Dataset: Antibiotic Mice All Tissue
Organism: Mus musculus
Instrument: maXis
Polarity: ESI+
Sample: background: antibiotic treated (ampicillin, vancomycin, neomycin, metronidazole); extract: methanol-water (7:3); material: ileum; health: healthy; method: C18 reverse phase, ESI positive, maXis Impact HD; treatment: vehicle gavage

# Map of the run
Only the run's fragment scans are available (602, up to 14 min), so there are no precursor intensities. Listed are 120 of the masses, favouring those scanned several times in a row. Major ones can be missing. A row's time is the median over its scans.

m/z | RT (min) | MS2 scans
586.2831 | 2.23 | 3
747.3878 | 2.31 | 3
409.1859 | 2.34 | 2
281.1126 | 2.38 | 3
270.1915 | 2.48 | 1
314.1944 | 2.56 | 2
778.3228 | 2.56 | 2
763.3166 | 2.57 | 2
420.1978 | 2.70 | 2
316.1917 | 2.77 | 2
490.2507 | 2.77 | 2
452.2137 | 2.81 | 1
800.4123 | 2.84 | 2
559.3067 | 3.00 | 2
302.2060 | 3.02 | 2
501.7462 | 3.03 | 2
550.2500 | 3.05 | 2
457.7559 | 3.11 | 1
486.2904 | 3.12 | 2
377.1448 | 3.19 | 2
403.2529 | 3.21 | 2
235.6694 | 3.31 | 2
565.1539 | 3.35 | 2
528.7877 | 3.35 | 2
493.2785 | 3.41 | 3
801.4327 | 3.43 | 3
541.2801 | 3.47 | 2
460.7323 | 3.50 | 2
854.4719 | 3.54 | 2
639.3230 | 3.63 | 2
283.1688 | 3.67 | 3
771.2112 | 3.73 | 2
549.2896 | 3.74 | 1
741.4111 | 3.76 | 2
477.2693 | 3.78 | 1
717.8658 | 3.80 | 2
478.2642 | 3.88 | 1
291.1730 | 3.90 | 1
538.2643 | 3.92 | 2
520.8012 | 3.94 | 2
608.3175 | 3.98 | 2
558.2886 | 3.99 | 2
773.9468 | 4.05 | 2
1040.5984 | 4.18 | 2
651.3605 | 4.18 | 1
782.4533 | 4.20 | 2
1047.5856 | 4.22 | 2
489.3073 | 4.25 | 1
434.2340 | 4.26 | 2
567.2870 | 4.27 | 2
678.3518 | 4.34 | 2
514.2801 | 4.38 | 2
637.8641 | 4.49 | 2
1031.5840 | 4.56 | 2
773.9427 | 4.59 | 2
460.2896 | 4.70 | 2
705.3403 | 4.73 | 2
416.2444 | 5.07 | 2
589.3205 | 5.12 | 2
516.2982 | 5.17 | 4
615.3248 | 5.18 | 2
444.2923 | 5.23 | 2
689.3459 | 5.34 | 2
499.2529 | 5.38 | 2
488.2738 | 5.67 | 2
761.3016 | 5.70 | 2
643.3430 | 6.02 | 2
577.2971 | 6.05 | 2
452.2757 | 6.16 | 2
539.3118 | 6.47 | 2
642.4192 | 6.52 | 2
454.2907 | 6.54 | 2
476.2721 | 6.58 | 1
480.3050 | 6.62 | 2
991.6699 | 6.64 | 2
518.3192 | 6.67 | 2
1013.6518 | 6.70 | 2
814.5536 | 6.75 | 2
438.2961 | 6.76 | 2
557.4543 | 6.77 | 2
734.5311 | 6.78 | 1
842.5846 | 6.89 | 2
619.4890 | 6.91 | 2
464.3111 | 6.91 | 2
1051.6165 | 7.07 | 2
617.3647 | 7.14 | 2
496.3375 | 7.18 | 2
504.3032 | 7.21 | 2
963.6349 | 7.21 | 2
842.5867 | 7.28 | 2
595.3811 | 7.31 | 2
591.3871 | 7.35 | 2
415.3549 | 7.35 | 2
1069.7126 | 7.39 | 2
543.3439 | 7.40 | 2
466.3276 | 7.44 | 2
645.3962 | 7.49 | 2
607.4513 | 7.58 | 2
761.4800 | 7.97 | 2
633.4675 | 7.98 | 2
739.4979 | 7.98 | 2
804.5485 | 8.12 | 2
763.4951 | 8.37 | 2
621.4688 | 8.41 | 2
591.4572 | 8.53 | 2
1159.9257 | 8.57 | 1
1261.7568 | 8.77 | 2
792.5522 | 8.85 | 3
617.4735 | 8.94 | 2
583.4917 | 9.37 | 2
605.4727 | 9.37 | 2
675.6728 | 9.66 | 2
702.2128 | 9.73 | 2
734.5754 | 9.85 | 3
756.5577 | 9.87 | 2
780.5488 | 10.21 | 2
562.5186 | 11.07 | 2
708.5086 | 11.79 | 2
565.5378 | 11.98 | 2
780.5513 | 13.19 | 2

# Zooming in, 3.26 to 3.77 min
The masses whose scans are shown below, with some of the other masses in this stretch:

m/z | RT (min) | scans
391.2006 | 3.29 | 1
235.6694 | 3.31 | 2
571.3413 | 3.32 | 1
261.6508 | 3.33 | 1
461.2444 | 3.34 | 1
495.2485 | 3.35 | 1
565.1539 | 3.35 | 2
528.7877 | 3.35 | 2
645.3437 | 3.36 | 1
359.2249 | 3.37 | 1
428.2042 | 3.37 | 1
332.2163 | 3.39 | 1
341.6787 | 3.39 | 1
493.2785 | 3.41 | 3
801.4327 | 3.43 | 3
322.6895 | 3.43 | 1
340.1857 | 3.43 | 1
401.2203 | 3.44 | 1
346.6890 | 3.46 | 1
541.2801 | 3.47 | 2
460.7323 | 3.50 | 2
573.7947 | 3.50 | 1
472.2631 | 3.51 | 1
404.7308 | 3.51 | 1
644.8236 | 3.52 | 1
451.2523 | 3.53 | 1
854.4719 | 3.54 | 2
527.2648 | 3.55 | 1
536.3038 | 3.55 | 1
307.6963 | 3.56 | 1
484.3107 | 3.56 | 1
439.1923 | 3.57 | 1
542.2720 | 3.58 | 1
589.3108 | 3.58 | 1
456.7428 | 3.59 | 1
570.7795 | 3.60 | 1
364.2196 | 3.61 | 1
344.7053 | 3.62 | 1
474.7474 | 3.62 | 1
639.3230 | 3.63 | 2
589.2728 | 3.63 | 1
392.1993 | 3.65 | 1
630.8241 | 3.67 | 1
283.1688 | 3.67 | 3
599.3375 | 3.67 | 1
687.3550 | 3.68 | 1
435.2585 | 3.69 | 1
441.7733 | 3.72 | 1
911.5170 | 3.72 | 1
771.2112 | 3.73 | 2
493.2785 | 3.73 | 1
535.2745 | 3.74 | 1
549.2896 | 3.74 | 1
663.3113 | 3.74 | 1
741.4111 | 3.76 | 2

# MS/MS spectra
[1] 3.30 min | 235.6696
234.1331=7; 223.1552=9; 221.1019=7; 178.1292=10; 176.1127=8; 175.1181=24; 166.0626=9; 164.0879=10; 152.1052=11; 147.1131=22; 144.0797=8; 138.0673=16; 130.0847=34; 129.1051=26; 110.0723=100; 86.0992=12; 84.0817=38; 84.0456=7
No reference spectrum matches. Formula: undetermined.

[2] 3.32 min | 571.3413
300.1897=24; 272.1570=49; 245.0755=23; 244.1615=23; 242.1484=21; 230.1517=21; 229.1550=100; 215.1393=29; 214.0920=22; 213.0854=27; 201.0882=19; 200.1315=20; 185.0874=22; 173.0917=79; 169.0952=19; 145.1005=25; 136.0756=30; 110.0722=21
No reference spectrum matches. Formula: undetermined. Fragments with one fitting formula: 145.1005 C11H13+, 136.0756 C8H10NO+. Commonly read as 136.0756 (tyrosine immonium), though other structures fit.

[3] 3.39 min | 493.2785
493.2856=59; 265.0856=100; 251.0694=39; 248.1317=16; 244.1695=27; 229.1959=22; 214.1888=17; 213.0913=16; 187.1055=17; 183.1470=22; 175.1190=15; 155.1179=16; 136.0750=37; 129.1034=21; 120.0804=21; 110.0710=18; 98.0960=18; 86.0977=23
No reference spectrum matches. Formula: undetermined. Fragments with one fitting formula: 155.1179 C8H15N2O+, 120.0804 C8H10N+, 98.0960 C6H12N+. Commonly read as 120.0804 (phenylalanine immonium), though other structures fit.

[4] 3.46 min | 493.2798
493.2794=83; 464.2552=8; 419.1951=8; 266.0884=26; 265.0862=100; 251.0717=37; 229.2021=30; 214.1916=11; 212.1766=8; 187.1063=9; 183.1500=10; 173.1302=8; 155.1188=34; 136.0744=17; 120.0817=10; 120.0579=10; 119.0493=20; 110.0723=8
C28H37N4O4+; most likely C28H36N4O4 as [M+H]+. No structure assigned.
Fragment ions: 119.0493 C8H7O+ | 136.0744 C8H10NO+ | 187.1063 C8H15N2O3+ | 214.1916 C11H24N3O+ | 229.2021 C11H25N4O+ | 265.0862 C17H13O3+ | 419.1951 C25H27N2O4+ (loss of C3H10N2) | 464.2552 C27H34N3O4+ (loss of CH3N) | 493.2794 precursor
Structure candidates for C28H36N4O4 [M+H]+, most likely first: O=C1C2c3cc(ccc3OC2c2ccc(O)cc2)C2CC(O)=NCCCN1CCCCNCCCN2 (0.27) | O=C1CC2NCCCNCCCCN(CCCN1)C(=O)C=Cc1ccc(O)c(c1)Oc1ccc2cc1 (0.15) | O=C1CC2NCCCNCCCCN(CCCN1)C(=O)C1c3c(cccc32)OC1c1ccc(O)cc1 (0.14) | other (0.44)

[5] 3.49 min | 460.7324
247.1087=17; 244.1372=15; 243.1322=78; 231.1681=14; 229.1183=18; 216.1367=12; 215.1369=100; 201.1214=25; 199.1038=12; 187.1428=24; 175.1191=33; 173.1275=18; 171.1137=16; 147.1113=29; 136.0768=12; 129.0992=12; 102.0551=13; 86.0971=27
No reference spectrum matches. Formula: undetermined. Fragments with one fitting formula: 147.1113 C6H15N2O2+, 102.0551 C4H8NO2+, 86.0971 C5H12N+. Commonly read as 86.0971 (leucine or isoleucine immonium), though other structures fit.

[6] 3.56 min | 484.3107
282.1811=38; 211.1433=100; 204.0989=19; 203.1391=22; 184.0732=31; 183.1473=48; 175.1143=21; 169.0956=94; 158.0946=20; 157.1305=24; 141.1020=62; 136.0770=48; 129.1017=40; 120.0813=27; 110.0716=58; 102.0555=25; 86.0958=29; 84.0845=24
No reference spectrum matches. Formula: undetermined. Fragments with one fitting formula: 120.0813 C8H10N+, 102.0555 C4H8NO2+, 86.0958 C5H12N+. Commonly read as 120.0813 (phenylalanine immonium), though other structures fit.

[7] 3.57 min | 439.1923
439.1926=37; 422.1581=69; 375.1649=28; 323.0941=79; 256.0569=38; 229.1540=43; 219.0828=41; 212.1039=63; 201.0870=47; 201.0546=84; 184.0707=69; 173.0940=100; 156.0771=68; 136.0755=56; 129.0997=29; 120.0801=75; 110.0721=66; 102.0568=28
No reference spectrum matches. Formula: undetermined. Fragments with one fitting formula: 136.0755 C8H10NO+, 120.0801 C8H10N+. Commonly read as 136.0755 (tyrosine immonium), 120.0801 (phenylalanine immonium), though other structures fit.

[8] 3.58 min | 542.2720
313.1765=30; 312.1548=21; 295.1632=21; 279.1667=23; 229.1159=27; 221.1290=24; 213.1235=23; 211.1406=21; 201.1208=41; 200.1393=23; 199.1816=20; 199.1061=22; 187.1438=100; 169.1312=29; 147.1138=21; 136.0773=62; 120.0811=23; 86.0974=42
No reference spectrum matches. Formula: undetermined. Fragments with one fitting formula: 120.0811 C8H10N+. Commonly read as 120.0811 (phenylalanine immonium), though other structures fit.

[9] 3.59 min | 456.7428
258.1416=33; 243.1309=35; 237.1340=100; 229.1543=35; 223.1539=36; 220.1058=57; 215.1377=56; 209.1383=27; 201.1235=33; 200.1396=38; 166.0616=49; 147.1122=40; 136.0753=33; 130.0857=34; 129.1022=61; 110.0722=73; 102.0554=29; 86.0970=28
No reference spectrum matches. Formula: undetermined. Fragments with one fitting formula: 147.1122 C6H15N2O2+, 129.1022 C6H13N2O+, 102.0554 C4H8NO2+, 86.0970 C5H12N+. Commonly read as 86.0970 (leucine or isoleucine immonium), though other structures fit.

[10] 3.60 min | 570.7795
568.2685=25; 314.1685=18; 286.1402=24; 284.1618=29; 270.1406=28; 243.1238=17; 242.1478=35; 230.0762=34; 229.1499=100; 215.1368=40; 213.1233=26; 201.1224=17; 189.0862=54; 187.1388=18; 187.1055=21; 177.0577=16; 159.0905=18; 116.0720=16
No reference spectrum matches. Formula: undetermined. Fragments with one fitting formula: 159.0905 C10H11N2+. Commonly read as 159.0905 (tryptophan immonium), though other structures fit.

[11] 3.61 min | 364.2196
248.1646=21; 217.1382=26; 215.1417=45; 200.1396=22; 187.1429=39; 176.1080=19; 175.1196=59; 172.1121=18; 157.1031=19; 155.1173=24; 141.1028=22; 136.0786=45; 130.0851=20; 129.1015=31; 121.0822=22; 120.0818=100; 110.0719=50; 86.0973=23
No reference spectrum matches. Formula: undetermined.

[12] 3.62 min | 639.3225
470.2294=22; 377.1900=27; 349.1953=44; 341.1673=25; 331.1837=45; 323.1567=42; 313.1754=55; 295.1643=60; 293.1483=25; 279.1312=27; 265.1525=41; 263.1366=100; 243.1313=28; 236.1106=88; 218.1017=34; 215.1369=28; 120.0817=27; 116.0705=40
Tentative composition C30H47N4O11+.
Fragment ions: 116.0705 C5H10NO2+ | 215.1369 C10H19N2O3+ | 218.1017 C9H16NO5+ | 263.1366 C14H19N2O3+ | 265.1525 C14H21N2O3+ | 279.1312 C14H19N2O4+ | 293.1483 C15H21N2O4+ | 295.1643 C15H23N2O4+ | 313.1754 C15H25N2O5+ | 331.1837 C15H27N2O6+ | 377.1900 C16H29N2O8+ | 470.2294 C27H34O7+•
Structure candidates for C30H46N4O11 [M+H]+, most likely first: CC(C)CC(NC(=O)C(NCC(=O)C(O)C(O)C(O)CO)C(C)O)C(=O)NC(Cc1ccccc1)C(=O)N1CCCC1C(=O)O (in silico) (0.14) | other (0.86)

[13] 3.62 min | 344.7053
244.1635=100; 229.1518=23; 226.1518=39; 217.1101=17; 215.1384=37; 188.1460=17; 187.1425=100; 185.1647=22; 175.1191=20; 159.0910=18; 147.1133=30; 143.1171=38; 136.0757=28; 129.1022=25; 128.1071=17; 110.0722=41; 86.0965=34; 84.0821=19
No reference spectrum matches. Formula: undetermined. Fragments with one fitting formula: 136.0757 C8H10NO+, 129.1022 C6H13N2O+, 128.1071 C7H14NO+, 86.0965 C5H12N+. Commonly read as 136.0757 (tyrosine immonium), 86.0965 (leucine or isoleucine immonium), though other structures fit.

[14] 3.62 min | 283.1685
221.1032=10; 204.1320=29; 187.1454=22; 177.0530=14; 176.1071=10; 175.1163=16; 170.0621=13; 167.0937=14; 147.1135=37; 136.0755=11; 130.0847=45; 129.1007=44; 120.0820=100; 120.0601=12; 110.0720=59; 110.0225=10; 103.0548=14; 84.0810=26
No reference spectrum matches. Formula: undetermined. Fragments with one fitting formula: 103.0548 C8H7+, 84.0810 C5H10N+. Commonly read as 84.0810 (lysine or pipecolate immonium), though other structures fit.

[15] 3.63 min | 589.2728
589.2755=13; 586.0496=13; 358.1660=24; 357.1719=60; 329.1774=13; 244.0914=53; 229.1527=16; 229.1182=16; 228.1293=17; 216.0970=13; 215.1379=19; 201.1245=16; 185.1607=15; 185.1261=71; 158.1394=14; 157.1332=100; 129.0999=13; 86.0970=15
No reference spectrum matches. Formula: undetermined. Fragments with one fitting formula: 86.0970 C5H12N+.

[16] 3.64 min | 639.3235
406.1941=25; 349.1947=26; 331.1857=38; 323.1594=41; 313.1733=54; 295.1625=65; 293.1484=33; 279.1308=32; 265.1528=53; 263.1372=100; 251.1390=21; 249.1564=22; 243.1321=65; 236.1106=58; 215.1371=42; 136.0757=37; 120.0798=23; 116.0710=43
Tentative composition C30H47N4O11+.
Fragment ions: 116.0710 C5H10NO2+ | 120.0798 C8H10N+ | 136.0757 C8H10NO+ | 215.1371 C10H19N2O3+ | 243.1321 C11H19N2O4+ | 251.1390 C13H19N2O3+ | 263.1372 C14H19N2O3+ | 265.1528 C14H21N2O3+ | 293.1484 C15H21N2O4+ | 295.1625 C15H23N2O4+ | 313.1733 C15H25N2O5+ | 323.1594 C16H23N2O5+ | 331.1857 C15H27N2O6+ | 406.1941 C20H28N3O6+
Structure candidates for C30H46N4O11 [M+H]+, most likely first: CC(C)CC(NC(=O)C(NCC(=O)C(O)C(O)C(O)CO)C(C)O)C(=O)NC(Cc1ccccc1)C(=O)N1CCCC1C(=O)O (in silico) (0.14) | other (0.86)

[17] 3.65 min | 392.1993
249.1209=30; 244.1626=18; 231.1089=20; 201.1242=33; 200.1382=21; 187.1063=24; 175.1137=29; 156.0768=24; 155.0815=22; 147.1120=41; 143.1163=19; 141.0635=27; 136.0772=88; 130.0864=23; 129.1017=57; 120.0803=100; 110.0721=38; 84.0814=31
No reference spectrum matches. Formula: undetermined. Fragments with one fitting formula: 147.1120 C6H15N2O2+, 130.0864 C6H12NO2+, 120.0803 C8H10N+, 84.0814 C5H10N+. Commonly read as 120.0803 (phenylalanine immonium), 84.0814 (lysine or pipecolate immonium), though other structures fit.

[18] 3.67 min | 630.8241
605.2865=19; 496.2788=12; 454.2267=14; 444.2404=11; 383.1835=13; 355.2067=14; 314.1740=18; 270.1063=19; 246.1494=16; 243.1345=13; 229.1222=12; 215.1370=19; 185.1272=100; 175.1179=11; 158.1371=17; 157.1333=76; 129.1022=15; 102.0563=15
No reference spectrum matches. Formula: undetermined. Fragments with one fitting formula: 157.1333 C8H17N2O+, 129.1022 C6H13N2O+.

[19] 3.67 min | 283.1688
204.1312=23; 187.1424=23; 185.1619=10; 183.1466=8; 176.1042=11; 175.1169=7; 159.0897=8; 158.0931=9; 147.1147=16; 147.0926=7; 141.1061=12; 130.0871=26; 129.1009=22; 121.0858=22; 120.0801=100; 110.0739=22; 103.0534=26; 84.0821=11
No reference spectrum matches. Formula: undetermined. Fragments with one fitting formula: 120.0801 C8H10N+, 103.0534 C8H7+. Commonly read as 120.0801 (phenylalanine immonium), though other structures fit.

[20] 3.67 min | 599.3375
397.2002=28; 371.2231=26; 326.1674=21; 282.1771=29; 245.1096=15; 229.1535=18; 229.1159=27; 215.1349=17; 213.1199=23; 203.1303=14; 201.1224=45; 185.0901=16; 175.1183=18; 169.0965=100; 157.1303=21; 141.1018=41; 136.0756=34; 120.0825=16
C27H47N6O9+; most likely C27H46N6O9 as [M+H]+. No structure assigned. Likely class: Polypeptides. This scan alone may not settle the call.
Fragment ions: 136.0756 C8H10NO+ | 141.1018 C7H13N2O+ | 169.0965 C8H13N2O2+ | 175.1183 C6H15N4O2+ | 185.0901 C6H11N5O2+• | 201.1224 C9H17N2O3+ | 203.1303 C13H17NO+• | 213.1199 C5H17N4O5+ | 229.1535 C11H21N2O3+ | 245.1096 C5H17N4O7+ | 282.1771 C9H24N5O5+ | 371.2231 C12H31N6O7+

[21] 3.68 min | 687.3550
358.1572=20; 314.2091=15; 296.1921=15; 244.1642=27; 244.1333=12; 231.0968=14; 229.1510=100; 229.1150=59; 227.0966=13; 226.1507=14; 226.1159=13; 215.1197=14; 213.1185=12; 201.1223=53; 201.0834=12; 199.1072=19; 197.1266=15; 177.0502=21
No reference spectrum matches. Formula: undetermined.

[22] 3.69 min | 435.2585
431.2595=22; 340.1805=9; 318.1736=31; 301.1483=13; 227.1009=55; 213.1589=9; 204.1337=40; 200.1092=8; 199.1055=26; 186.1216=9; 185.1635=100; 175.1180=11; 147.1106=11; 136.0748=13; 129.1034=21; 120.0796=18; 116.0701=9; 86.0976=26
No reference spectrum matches. Formula: undetermined. Fragments with one fitting formula: 116.0701 C5H10NO2+.

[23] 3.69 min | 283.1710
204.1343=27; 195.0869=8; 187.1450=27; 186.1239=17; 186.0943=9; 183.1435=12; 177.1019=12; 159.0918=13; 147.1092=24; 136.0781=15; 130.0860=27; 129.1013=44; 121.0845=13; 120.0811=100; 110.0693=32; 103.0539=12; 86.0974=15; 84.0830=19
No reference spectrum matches. Formula: undetermined.

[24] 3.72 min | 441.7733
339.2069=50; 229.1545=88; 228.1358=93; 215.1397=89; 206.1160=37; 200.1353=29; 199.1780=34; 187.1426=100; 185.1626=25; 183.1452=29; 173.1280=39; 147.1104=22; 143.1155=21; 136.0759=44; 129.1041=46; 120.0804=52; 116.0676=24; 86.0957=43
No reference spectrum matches. Formula: undetermined. Fragments with one fitting formula: 136.0759 C8H10NO+, 120.0804 C8H10N+, 86.0957 C5H12N+. Commonly read as 136.0759 (tyrosine immonium), 120.0804 (phenylalanine immonium), 86.0957 (leucine or isoleucine immonium), though other structures fit.

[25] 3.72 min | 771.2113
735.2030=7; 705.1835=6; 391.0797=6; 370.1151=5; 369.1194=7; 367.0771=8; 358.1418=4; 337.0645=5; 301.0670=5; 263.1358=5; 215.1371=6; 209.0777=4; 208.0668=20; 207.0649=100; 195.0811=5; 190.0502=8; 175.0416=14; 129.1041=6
The ion is C37H39O18+. This scan alone may not settle the call.
Fragment ions: 207.0649 C11H11O4+ | 391.0797 C22H15O7+ | 705.1835 C36H33O15+

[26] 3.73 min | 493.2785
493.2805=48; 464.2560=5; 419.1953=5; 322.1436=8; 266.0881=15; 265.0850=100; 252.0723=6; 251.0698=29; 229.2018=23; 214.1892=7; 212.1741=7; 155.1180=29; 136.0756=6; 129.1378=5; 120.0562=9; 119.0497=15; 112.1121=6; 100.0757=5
[M+H]+ of C28H36N4O4; a weak lead is O=C1C2c3cc(ccc3OC2c2ccc(O)cc2)C2CC(O)=NCCCN1CCCCNCCCN2 or something close to it.
Fragment ions: 100.0757 C5H10NO+ | 112.1121 C7H14N+ | 119.0497 C8H7O+ | 129.1378 C7H17N2+ | 136.0756 C8H10NO+ | 155.1180 C8H15N2O+ | 212.1741 C11H22N3O+ | 214.1892 C11H24N3O+ | 229.2018 C11H25N4O+ | 251.0698 C16H11O3+ | 265.0850 C17H13O3+ | 322.1436 C20H20NO3+ | 419.1953 C25H27N2O4+ (loss of C3H10N2) | 493.2805 precursor
Structure candidates for C28H36N4O4 [M+H]+, most likely first: O=C1C2c3cc(ccc3OC2c2ccc(O)cc2)C2CC(O)=NCCCN1CCCCNCCCN2 (0.35) | O=C1CC2NCCCNCCCCN(CCCN1)C(=O)C=Cc1ccc(O)c(c1)Oc1ccc2cc1 (0.12) | O=C1CC2NCCCNCCCCN(CCCN1)C(=O)C1c3c(cccc32)OC1c1ccc(O)cc1 (0.11) | O=C1CC2NCCCCNCCCN(CCCN1)C(=O)C1c3cc2ccc3OC1c1ccc(O)cc1 (0.06) | other (0.36)

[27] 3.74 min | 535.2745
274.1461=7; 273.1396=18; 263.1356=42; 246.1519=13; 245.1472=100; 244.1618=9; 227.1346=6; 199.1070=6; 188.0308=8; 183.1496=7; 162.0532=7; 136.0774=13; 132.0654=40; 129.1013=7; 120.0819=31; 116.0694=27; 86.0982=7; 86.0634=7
Tentative composition C26H39N4O8+.
Fragment ions: 116.0694 C5H10NO2+ | 129.1013 C6H13N2O+ | 132.0654 C5H10NO3+ | 183.1496 C10H19N2O+ | 199.1070 C9H15N2O3+ | 227.1346 C6H19N4O5+ | 245.1472 C11H21N2O4+ | 273.1396 C7H21N4O7+

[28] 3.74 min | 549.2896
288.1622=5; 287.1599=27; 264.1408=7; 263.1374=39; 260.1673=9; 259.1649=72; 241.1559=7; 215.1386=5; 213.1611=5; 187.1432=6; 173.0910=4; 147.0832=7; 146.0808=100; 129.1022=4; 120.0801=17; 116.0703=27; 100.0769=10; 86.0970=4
Tentative composition C27H41N4O8+.
Fragment ions: 86.0970 C5H12N+ | 116.0703 C5H10NO2+ | 120.0801 C8H10N+ | 129.1022 C6H13N2O+ | 146.0808 C6H12NO3+ | 173.0910 C7H13N2O3+ | 187.1432 C9H19N2O2+ | 215.1386 C10H19N2O3+ | 259.1649 C12H23N2O4+ | 263.1374 C14H19N2O3+ | 287.1599 C13H23N2O5+

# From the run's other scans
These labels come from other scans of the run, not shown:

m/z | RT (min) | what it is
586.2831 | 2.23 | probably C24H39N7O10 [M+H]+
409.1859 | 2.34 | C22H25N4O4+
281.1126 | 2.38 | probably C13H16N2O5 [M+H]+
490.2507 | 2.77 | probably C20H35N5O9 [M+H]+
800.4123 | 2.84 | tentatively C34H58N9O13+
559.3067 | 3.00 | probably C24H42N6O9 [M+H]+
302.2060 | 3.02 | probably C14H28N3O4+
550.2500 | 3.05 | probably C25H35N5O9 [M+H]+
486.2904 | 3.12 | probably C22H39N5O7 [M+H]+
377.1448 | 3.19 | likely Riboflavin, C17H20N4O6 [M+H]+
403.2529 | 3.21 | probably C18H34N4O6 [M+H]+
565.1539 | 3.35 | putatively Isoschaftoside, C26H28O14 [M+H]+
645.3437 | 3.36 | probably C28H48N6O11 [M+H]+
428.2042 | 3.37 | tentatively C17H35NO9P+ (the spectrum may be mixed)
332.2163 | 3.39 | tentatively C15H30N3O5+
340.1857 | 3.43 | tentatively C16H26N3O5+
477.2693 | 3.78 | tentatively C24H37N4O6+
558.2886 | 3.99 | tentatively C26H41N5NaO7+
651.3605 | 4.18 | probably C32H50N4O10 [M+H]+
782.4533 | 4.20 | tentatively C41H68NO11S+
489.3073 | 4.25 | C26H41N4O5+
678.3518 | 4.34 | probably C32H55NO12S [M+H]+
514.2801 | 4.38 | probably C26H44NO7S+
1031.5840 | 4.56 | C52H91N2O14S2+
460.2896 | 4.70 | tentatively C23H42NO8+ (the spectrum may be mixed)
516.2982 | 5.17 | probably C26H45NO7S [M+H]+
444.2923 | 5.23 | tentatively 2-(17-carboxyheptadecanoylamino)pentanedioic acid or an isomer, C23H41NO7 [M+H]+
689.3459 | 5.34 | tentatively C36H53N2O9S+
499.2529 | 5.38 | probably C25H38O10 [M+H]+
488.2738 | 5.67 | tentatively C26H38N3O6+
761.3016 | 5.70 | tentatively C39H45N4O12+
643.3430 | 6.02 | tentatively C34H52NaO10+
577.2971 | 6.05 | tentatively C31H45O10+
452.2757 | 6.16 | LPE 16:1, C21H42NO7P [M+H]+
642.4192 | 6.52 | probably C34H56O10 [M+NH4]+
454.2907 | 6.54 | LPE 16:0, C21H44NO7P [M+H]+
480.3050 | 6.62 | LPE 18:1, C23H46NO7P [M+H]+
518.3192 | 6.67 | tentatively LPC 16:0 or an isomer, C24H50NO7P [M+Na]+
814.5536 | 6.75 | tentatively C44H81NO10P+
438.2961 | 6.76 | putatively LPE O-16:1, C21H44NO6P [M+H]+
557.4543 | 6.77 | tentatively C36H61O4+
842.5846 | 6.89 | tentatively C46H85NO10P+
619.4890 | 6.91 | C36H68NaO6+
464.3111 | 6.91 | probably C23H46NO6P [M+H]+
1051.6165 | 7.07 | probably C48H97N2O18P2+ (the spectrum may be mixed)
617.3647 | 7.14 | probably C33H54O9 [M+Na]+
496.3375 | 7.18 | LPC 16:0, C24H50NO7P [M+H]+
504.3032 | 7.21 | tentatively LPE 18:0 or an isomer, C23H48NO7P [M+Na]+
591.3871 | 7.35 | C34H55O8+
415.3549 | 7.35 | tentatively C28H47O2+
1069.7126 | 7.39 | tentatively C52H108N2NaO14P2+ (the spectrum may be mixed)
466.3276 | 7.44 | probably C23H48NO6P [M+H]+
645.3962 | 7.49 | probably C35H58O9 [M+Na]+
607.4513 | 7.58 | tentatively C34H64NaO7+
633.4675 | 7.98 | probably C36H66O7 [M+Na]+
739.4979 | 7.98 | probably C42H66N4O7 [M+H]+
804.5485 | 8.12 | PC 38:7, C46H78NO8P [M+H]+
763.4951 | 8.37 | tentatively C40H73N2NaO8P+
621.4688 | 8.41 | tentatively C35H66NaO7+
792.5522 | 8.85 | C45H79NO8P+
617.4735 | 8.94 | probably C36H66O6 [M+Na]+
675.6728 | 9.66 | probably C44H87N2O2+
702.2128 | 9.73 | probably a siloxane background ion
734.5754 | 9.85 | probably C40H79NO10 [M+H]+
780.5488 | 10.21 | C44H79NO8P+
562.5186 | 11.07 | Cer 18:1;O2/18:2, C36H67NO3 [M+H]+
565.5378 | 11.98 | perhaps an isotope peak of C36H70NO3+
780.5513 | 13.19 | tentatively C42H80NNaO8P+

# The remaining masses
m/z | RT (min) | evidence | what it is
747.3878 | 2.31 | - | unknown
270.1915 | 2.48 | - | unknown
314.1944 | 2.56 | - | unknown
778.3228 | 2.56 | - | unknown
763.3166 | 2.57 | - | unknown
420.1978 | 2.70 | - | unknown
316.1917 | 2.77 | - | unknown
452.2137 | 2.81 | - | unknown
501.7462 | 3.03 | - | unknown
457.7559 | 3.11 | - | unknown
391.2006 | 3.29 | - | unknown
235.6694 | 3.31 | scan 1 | unknown
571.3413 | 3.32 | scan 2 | unknown
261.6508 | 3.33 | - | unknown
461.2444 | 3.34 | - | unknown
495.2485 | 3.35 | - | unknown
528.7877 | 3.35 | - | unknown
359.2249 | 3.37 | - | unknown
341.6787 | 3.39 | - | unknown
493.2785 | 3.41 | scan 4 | probably C28H36N4O4 [M+H]+
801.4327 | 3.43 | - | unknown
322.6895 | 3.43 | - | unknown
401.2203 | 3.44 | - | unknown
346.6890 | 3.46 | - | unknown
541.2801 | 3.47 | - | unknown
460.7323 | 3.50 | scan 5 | unknown
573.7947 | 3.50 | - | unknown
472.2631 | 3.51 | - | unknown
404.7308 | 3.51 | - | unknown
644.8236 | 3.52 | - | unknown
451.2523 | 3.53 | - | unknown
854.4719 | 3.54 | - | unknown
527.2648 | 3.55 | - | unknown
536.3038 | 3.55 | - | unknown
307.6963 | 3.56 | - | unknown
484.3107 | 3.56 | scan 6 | unknown
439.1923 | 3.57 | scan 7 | unknown
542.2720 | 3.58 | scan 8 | unknown
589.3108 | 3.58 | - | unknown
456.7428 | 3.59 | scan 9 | unknown
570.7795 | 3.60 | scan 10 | unknown
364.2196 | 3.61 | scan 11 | unknown
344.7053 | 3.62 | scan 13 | unknown
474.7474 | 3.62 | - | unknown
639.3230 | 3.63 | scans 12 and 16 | tentatively C30H47N4O11+
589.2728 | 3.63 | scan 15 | unknown
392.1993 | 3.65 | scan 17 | unknown
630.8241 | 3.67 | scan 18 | unknown
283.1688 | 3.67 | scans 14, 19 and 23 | unknown
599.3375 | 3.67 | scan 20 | probably C27H46N6O9 [M+H]+
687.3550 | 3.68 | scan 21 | unknown
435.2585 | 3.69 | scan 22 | unknown
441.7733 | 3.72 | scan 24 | unknown
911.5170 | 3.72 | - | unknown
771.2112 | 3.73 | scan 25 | probably C37H39O18+
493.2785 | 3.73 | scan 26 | tentatively O=C1C2c3cc(ccc3OC2c2ccc(O)cc2)C2CC(O)=NCCCN1CCCCNCCCN2 or an isomer, C28H36N4O4 [M+H]+
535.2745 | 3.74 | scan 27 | tentatively C26H39N4O8+
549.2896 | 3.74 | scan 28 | tentatively C27H41N4O8+
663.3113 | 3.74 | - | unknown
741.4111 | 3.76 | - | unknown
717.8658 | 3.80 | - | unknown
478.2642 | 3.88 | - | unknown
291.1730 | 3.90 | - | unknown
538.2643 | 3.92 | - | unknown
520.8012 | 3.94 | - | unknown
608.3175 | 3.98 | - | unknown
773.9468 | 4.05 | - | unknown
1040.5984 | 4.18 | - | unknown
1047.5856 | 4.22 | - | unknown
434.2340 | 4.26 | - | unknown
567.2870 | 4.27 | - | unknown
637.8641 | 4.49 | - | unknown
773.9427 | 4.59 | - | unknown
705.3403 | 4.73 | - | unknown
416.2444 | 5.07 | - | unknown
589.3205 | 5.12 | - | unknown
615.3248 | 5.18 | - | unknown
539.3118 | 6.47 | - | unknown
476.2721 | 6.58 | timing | probably [M+Na]+ of the molecule that gives 454.2907 (LPE 16:0)
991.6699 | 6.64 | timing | probably [2M+H]+ of the molecule that gives 518.3192 (tentatively LPC 16:0 or an isomer)
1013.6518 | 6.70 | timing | probably [2M+Na]+ of the molecule that gives 518.3192 (tentatively LPC 16:0 or an isomer)
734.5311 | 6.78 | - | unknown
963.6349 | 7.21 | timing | probably [2M+H]+ of the molecule that gives 504.3032 (tentatively LPE 18:0 or an isomer)
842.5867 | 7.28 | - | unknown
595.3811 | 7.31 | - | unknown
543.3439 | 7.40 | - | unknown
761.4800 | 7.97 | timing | probably [M+Na]+ of the molecule that gives 739.4979 (C42H66N4O7)
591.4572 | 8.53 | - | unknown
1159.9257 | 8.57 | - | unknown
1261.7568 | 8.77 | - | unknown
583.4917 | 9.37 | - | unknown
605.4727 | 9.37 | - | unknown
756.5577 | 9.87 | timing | probably [M+Na]+ of the molecule that gives 734.5754 (C40H79NO10)
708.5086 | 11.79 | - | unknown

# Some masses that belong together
- At 6.54 min, 2 masses probably come from one molecule, LPE 16:0 (C21H44NO7P): 454.2907 [M+H]+ and 476.2721 [M+Na]+.
- At 6.67 min, 3 masses probably come from one molecule, tentatively LPC 16:0 or an isomer (C24H50NO7P): 518.3192 [M+Na]+, 991.6699 [2M+H]+ and 1013.6518 [2M+Na]+.
- At 7.21 min, 2 masses probably come from one molecule, tentatively LPE 18:0 or an isomer (C23H48NO7P): 504.3032 [M+Na]+ and 963.6349 [2M+H]+.
- At 7.98 min, 2 masses probably come from one molecule, C42H66N4O7: 739.4979 [M+H]+ and 761.4800 [M+Na]+.
- At 9.85 min, 2 masses probably come from one molecule, C40H79NO10: 734.5754 [M+H]+ and 756.5577 [M+Na]+.